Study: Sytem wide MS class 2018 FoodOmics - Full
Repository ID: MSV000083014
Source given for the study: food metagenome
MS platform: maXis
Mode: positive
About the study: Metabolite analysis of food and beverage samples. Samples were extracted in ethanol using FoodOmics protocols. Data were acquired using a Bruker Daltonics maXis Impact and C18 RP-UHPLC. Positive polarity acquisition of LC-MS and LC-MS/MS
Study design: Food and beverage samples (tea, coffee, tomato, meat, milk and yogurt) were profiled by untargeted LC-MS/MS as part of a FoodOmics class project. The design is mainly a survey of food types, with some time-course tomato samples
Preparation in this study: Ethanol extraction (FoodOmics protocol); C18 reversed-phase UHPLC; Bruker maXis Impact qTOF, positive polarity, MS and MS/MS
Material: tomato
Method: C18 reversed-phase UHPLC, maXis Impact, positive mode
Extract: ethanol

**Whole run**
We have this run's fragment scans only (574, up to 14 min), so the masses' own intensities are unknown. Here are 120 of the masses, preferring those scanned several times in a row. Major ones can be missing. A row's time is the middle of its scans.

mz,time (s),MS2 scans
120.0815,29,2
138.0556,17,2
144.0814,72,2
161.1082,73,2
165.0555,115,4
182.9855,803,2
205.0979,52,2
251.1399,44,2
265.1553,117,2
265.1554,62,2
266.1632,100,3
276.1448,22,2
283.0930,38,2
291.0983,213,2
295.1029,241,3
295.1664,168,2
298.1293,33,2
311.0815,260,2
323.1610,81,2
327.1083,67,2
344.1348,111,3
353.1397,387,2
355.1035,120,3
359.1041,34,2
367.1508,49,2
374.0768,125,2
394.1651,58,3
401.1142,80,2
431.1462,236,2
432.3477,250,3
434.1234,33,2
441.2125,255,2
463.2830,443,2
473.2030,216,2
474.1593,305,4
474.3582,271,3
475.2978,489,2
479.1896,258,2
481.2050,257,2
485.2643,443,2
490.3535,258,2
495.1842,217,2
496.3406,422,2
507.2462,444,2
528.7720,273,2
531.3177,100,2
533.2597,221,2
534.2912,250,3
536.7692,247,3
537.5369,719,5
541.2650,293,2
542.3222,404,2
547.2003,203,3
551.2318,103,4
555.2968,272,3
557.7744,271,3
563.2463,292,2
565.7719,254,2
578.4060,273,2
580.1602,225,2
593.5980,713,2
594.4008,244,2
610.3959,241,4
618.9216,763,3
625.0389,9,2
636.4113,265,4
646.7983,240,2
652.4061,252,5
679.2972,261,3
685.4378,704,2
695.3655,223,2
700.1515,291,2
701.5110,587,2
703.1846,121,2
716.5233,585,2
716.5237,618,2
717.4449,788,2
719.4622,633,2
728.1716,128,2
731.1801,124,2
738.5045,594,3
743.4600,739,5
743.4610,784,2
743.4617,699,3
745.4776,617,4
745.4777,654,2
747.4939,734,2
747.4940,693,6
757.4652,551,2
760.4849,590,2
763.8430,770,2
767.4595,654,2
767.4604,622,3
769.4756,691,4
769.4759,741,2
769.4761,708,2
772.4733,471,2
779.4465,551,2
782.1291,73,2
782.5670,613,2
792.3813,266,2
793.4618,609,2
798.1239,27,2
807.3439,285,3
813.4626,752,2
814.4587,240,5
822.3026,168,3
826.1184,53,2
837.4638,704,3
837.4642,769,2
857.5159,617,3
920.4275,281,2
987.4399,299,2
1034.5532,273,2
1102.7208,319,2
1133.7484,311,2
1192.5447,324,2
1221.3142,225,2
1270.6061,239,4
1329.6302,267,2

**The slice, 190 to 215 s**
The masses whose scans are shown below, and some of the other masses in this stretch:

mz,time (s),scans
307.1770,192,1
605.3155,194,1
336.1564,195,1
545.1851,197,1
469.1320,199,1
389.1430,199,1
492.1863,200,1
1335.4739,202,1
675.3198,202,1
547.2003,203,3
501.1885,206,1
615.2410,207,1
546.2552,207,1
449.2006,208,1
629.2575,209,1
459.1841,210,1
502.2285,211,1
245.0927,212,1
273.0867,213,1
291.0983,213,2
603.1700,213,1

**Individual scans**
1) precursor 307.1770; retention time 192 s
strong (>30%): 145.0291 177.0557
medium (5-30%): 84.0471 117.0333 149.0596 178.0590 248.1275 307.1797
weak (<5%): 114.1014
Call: Level 3: C15H22N4O3 | [M+H]+ | Feruloyl agmatine or isomer | COc1cc(C=CC(=O)NCCCCN=C(N)N)ccc1O. Compound class: Cinnamic acids and derivatives.
Assigned peaks: 117.0333 = C8H5O+ loss of C7H18N4O2 | 145.0291 = C9H5O2+ loss of C6H18N4O | 149.0596 = C9H9O2+ loss of C6H14N4O | 177.0557 = C10H9O3+ loss of C5H14N4 | 307.1797 = C15H23N4O3+ (precursor)

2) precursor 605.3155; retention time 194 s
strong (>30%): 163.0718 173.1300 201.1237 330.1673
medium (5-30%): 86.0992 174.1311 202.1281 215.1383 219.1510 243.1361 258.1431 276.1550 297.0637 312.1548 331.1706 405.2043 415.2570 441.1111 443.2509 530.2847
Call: C25H45N6O11+; most likely C25H44N6O11 as [M+H]+. No structure assigned. (p = 0.99). Class: Polypeptides.
Assigned peaks: 163.0718 = C5H11N2O4+ | 173.1300 = C8H17N2O2+ | 201.1237 = C9H17N2O3+ | 219.1510 = C13H19N2O+ | 258.1431 = C6H20N5O6+ | 330.1673 = C14H24N3O6+ | 530.2847 = C23H40N5O9+ loss of C2H5NO2

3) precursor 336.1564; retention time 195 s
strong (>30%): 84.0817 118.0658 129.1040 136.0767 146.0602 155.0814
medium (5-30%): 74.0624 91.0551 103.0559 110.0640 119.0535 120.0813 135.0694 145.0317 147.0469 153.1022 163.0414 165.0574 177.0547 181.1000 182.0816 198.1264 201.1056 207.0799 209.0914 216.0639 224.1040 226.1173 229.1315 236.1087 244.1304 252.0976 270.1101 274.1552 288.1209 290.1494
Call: Candidate ion formulas, none certain: C16H22N3O5+, score 0.88. The first would be C16H21N3O5 as [M+H]+. If C16H22N3O5+: assigned product ions: 274.1552 C15H20N3O2+, 270.1101 C11H16N3O5+, 252.0976 C11H14N3O4+, 244.1304 C10H18N3O4+, 224.1040 C10H14N3O3+, 182.0816 C9H12NO3+, 177.0547 C10H9O3+, 155.0814 C7H11N2O2+, 153.1022 C8H13N2O+, 146.0602 C9H8NO+, 136.0767 C8H10NO+, 120.0813 C8H10N+, 118.0658 C8H8N+, 91.0551 C7H7+, 84.0817 C5H10N+.

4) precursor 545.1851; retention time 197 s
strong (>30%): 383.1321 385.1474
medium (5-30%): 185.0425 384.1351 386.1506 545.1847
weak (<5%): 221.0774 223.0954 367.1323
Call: C22H34NaO14+; most likely C22H34O14 as [M+Na]+. No structure assigned. (p = 0.97).
Assigned peaks: 185.0425 = C6H10NaO5+ | 223.0954 = C10H16NaO4+ | 383.1321 = C16H24NaO9+ loss of C6H10O5 | 385.1474 = C16H26NaO9+ loss of C6H8O5 | 545.1847 = C22H34NaO14+ (precursor)

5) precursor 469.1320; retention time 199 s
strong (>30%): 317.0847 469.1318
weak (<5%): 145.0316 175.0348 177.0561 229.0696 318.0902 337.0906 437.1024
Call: [M+Na]+ of C19H26O12; probably Gaultherin, COC(=O)c1ccccc1OC1OC(COC2OCC(O)C(O)C2O)C(O)C(O)C1O or a near isomer. (p = 0.89). Class: Organooxygen compounds.
Assigned peaks: 177.0561 = C10H9O3+ | 229.0696 = C8H14NaO6+ | 317.0847 = C11H18NaO9+ loss of C8H8O3 | 337.0906 = C14H18NaO8+ loss of C5H8O4 | 469.1318 = C19H26NaO12+ (precursor)
Ranked candidates for C19H26O12 [M+Na]+: 0.40 Gaultherin, COC(=O)c1ccccc1OC1OC(COC2OCC(O)C(O)C2O)C(O)C(O)C1O | 0.60 not listed

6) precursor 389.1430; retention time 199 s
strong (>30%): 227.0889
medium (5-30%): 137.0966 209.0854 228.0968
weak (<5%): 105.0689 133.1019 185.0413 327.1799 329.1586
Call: C15H26NaO10+; most likely C15H26O10 as [M+Na]+. No structure assigned. (p = 0.90). Class: Fatty Acyls.
Assigned peaks: 137.0966 = C9H13O+ | 227.0889 = C9H16NaO5+ loss of C6H10O5

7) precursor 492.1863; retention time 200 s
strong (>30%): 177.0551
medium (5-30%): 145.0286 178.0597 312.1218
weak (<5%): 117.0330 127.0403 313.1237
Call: Composition C24H30NO10+; not identified further. (p = 1.00).
Assigned peaks: 145.0286 = C9H5O2+ | 177.0551 = C10H9O3+ | 312.1218 = C15H20O7+•

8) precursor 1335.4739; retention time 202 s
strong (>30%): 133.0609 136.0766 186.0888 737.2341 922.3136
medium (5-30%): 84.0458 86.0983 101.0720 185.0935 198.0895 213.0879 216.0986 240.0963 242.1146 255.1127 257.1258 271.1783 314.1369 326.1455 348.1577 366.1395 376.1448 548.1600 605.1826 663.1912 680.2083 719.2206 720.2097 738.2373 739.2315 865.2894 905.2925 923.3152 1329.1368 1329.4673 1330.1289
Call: Fragments with one fitting formula: 136.0766 C8H10NO+, 101.0720 C4H9N2O+. Possible markers: 136.0766 (tyrosine immonium).

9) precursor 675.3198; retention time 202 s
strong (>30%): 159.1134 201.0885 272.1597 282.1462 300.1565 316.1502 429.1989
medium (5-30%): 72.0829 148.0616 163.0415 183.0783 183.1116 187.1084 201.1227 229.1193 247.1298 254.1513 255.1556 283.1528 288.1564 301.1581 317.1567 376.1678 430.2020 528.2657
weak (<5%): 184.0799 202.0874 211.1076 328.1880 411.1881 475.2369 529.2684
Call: C28H47N6O13+; most likely C28H46N6O13 as [M+H]+. No structure assigned. (p = 0.97). Class: Carboxylic acids and derivatives.
Assigned peaks: 159.1134 = C7H15N2O2+ | 187.1084 = C8H15N2O3+ | 229.1193 = C10H17N2O4+ | 247.1298 = C10H19N2O5+ | 254.1513 = C12H20N3O3+ | 272.1597 = C10H20N6O3+• | 282.1462 = C13H20N3O4+ | 283.1528 = C11H19N6O3+ | 288.1564 = C12H22N3O5+ | 300.1565 = C13H22N3O5+ | 376.1678 = C10H26N5O10+ | 528.2657 = C22H42NO13+ loss of C6H5N5
Ranked candidates for C28H46N6O13 [M+H]+: 0.15 CC(=O)NC(C)C(=O)NC(CO)C(=O)NC(C(=O)NC(CCC(=O)O)C(=O)NC(C(=O)NC(CCC(=O)O)C(=O)O)C(C)C)C(C)C (in silico) | 0.85 not listed

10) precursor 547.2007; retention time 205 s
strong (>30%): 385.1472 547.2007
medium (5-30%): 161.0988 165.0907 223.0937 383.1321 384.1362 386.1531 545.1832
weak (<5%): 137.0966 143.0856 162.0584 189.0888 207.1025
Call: Ion formula probably C22H36NaO14+. (p = 0.53).
Assigned peaks: 143.0856 = C11H11+ | 189.0888 = C10H14NaO2+ | 383.1321 = C16H24NaO9+ loss of C6H12O5 | 385.1472 = C16H26NaO9+ loss of C6H10O5 | 547.2007 = C22H36NaO14+ (precursor)

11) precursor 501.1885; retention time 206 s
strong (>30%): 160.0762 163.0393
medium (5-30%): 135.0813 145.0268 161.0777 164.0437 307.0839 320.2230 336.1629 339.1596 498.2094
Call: Ion formula probably C25H29N2O9+. (p = 0.70).
Assigned peaks: 135.0813 = C9H11O+ | 160.0762 = C10H10NO+ | 163.0393 = C9H7O3+ | 307.0839 = C15H15O7+ loss of C10H14N2O2 | 336.1629 = C24H20N2+• | 339.1596 = C21H23O4+ loss of C4H6N2O5
Ranked candidates for C25H28N2O9 [M+H]+: 0.14 O=C(C=Cc1ccc(O)c(O)c1)NCCc1c[nH]c2ccc(OC3OC(CO)C(O)C(O)C3O)cc12 (in silico) | 0.86 not listed

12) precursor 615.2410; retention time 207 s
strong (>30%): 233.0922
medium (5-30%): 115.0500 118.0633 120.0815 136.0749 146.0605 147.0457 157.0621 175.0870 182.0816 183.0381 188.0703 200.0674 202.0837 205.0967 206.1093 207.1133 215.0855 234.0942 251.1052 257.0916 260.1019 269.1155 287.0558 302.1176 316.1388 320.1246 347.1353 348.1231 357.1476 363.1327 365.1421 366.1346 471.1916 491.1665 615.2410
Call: Fragments with one fitting formula: 120.0815 C8H10N+, 115.0500 C4H7N2O2+.

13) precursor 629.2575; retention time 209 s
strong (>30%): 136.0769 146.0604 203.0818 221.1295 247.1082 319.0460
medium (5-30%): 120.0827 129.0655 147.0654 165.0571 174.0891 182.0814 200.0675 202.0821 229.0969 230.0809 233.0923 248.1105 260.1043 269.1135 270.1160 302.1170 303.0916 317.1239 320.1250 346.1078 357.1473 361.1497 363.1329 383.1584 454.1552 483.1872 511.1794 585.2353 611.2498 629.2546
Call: Losses from the precursor: H2O to 611.2498. Fragments with one fitting formula: 136.0769 C8H10NO+. Possible markers: 136.0769 (tyrosine immonium).

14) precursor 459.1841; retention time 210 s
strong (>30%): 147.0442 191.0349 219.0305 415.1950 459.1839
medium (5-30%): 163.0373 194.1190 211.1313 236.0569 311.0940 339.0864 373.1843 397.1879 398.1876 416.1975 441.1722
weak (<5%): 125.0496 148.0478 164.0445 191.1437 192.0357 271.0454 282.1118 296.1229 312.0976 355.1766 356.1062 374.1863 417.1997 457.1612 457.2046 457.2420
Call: C19H32NaO11+; most likely C19H32O11 as [M+Na]+. No structure assigned. A better scan would help confirm this. (p = 0.83).
Assigned peaks: 147.0442 = C9H7O2+ | 163.0373 = C7H8NaO3+ | 191.0349 = C10H7O4+ | 211.1313 = C10H20NaO3+ | 219.0305 = C11H7O5+ | 355.1766 = C18H27O7+ | 373.1843 = C16H30NaO8+ loss of C3H2O3 | 415.1950 = C18H32NaO9+ loss of CO2 | 459.1839 = C19H32NaO11+ (precursor)

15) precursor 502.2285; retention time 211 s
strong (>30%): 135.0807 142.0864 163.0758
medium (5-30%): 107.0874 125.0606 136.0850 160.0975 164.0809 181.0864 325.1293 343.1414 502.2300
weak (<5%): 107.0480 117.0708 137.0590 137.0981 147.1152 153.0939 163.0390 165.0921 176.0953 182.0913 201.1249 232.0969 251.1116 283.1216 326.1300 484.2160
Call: Ion formula probably C23H36NO11+. (p = 0.66).
Assigned peaks: 125.0606 = C7H9O2+ | 135.0807 = C9H11O+ | 142.0864 = C7H12NO2+ | 160.0975 = C7H14NO3+ | 163.0758 = C10H11O2+ | 181.0864 = C10H13O3+ | 325.1293 = C16H21O7+ loss of C7H15NO4 | 343.1414 = C16H23O8+ loss of C7H13NO3 | 502.2300 = C23H36NO11+ (precursor)

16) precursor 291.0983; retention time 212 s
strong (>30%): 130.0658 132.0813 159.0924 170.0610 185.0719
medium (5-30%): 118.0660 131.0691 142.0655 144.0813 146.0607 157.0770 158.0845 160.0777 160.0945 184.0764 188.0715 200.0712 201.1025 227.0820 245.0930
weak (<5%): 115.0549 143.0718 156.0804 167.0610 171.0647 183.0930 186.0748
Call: [M+H]+ of C14H14N2O5; best candidate, uncertain: Malonyltryptophan, O=C(O)CC(=O)NC(Cc1c[nH]c2ccccc12)C(=O)O. (p = 0.67). Class: Carboxylic acids and derivatives.
Assigned peaks: 115.0549 = C9H7+ loss of C5H8N2O5 | 118.0660 = C8H8N+ loss of C6H7NO5 | 130.0658 = C9H8N+ loss of C5H7NO5 | 132.0813 = C9H10N+ loss of C5H5NO5 | 142.0655 = C10H8N+ loss of C4H7NO5 | 144.0813 = C10H10N+ loss of C4H5NO5 | 146.0607 = C9H8NO+ loss of C5H7NO4 | 157.0770 = C10H9N2+ loss of C4H6O5 | 159.0924 = C10H11N2+ loss of C4H4O5 | 167.0610 = C11H7N2+ loss of C3H8O5 | 170.0610 = C11H8NO+ loss of C3H7NO4 | 183.0930 = C12H11N2+ loss of C2H4O5 | 184.0764 = C12H10NO+ loss of C2H5NO4 | 185.0719 = C11H9N2O+ loss of C3H6O4 | 188.0715 = C11H10NO2+ loss of C3H5NO3 | 200.0712 = C12H10NO2+ loss of C2H5NO3 | 201.1025 = C12H13N2O+ loss of C2H2O4 | 227.0820 = C13H11N2O2+ loss of CH2O2 + H2O | 245.0930 = C13H13N2O3+ loss of CH2O2
Ranked candidates for C14H14N2O5 [M+H]+: 0.67 Malonyltryptophan, O=C(O)CC(=O)NC(Cc1c[nH]c2ccccc12)C(=O)O | 0.33 not listed

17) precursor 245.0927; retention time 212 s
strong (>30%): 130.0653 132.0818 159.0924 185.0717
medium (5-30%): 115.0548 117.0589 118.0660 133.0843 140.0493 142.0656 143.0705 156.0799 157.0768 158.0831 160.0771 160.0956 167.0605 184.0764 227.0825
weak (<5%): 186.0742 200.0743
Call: Composition C13H13N2O3+; not identified further. (p = 0.99). Class: Indoles and derivatives.
Assigned peaks: 115.0548 = C9H7+ loss of C4H6N2O3 | 118.0660 = C8H8N+ loss of C5H5NO3 | 130.0653 = C9H8N+ loss of C4H5NO3 | 132.0818 = C9H10N+ loss of C4H3NO3 | 140.0493 = C10H6N+ loss of C3H7NO3 | 142.0656 = C10H8N+ loss of C3H5NO3 | 157.0768 = C10H9N2+ loss of C3H4O3 | 159.0924 = C10H11N2+ loss of C3H2O3 | 160.0771 = C10H10NO+ loss of C3H3NO2 | 167.0605 = C11H7N2+ loss of C2H6O3 | 184.0764 = C12H10NO+ loss of CH3NO2 | 185.0717 = C11H9N2O+ loss of C2H4O2 | 227.0825 = C13H11N2O2+ loss of H2O

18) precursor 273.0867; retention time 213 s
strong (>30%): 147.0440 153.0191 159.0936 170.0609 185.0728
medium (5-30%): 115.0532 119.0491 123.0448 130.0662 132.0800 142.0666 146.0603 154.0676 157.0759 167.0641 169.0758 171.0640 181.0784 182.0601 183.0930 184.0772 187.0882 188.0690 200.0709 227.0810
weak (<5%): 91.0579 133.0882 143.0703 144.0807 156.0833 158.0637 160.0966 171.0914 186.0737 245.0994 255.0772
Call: Ion formula probably C14H13N2O4+. This ion alone may not settle the call. (p = 0.74).
Assigned peaks: 119.0491 = C8H7O+ loss of C6H6N2O3 | 123.0448 = C7H7O2+ loss of C7H6N2O2 | 130.0662 = C9H8N+ loss of C5H5NO4 | 142.0666 = C10H8N+ loss of C4H5NO4 | 144.0807 = C10H10N+ loss of C4H3NO4 | 146.0603 = C9H8NO+ loss of C5H5NO3 | 147.0440 = C9H7O2+ loss of C5H6N2O2 | 153.0191 = C7H5O4+ loss of C7H8N2 | 157.0759 = C10H9N2+ loss of C4H4O4 | 169.0758 = C11H9N2+ loss of C3H4O4 | 170.0609 = C11H8NO+ loss of C3H5NO3 | 182.0601 = C12H8NO+ loss of C2H5NO3 | 183.0930 = C12H11N2+ loss of C2H2O4 | 184.0772 = C12H10NO+ loss of C2H3NO3 | 187.0882 = C11H11N2O+ loss of C3H2O3 | 200.0709 = C12H10NO2+ loss of C2H3NO2 | 255.0772 = C14H11N2O3+ loss of H2O

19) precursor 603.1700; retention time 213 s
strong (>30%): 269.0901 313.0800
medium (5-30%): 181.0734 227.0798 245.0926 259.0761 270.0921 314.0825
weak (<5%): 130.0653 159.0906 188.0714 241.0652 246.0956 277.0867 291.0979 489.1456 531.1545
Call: Comes out with scan 16, and together they fit one molecule, C14H14N2O5, as [M+H]+ there and [2M+Na]+ here. So this ion is probably C28H28N4NaO10+.
Assigned peaks: 130.0653 = C9H8N+ | 188.0714 = C11H10NO2+ | 227.0798 = C11H12N2NaO2+ | 245.0926 = C13H13N2O3+ | 259.0761 = C18H11O2+

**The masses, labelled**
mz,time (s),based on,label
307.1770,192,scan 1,"tentatively Feruloyl agmatine or an isomer, C15H22N4O3 [M+H]+"
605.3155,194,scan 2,probably C25H44N6O11 [M+H]+
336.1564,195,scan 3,no label
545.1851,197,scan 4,probably C22H34O14 [M+Na]+
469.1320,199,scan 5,"likely Gaultherin or an isomer, C19H26O12 [M+Na]+"
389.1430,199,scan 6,probably C15H26O10 [M+Na]+
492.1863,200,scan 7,C24H30NO10+
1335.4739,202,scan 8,no label
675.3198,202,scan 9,probably C28H46N6O13 [M+H]+
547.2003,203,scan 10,tentatively C22H36NaO14+
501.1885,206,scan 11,tentatively C25H29N2O9+
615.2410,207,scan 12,no label
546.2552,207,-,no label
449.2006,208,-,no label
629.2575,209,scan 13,no label
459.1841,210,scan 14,probably C19H32O11 [M+Na]+
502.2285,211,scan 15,tentatively C23H36NO11+
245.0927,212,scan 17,C13H13N2O3+
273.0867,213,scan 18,tentatively C14H13N2O4+
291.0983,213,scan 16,"tentatively Malonyltryptophan, C14H14N2O5 [M+H]+"
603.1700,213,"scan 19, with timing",probably [2M+Na]+ of the molecule that gives 291.0983 (tentatively Malonyltryptophan)

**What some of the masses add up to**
- At 213 s, 2 masses probably come from one molecule, tentatively Malonyltryptophan (C14H14N2O5): 291.0983 [M+H]+ and 603.1700 [2M+Na]+.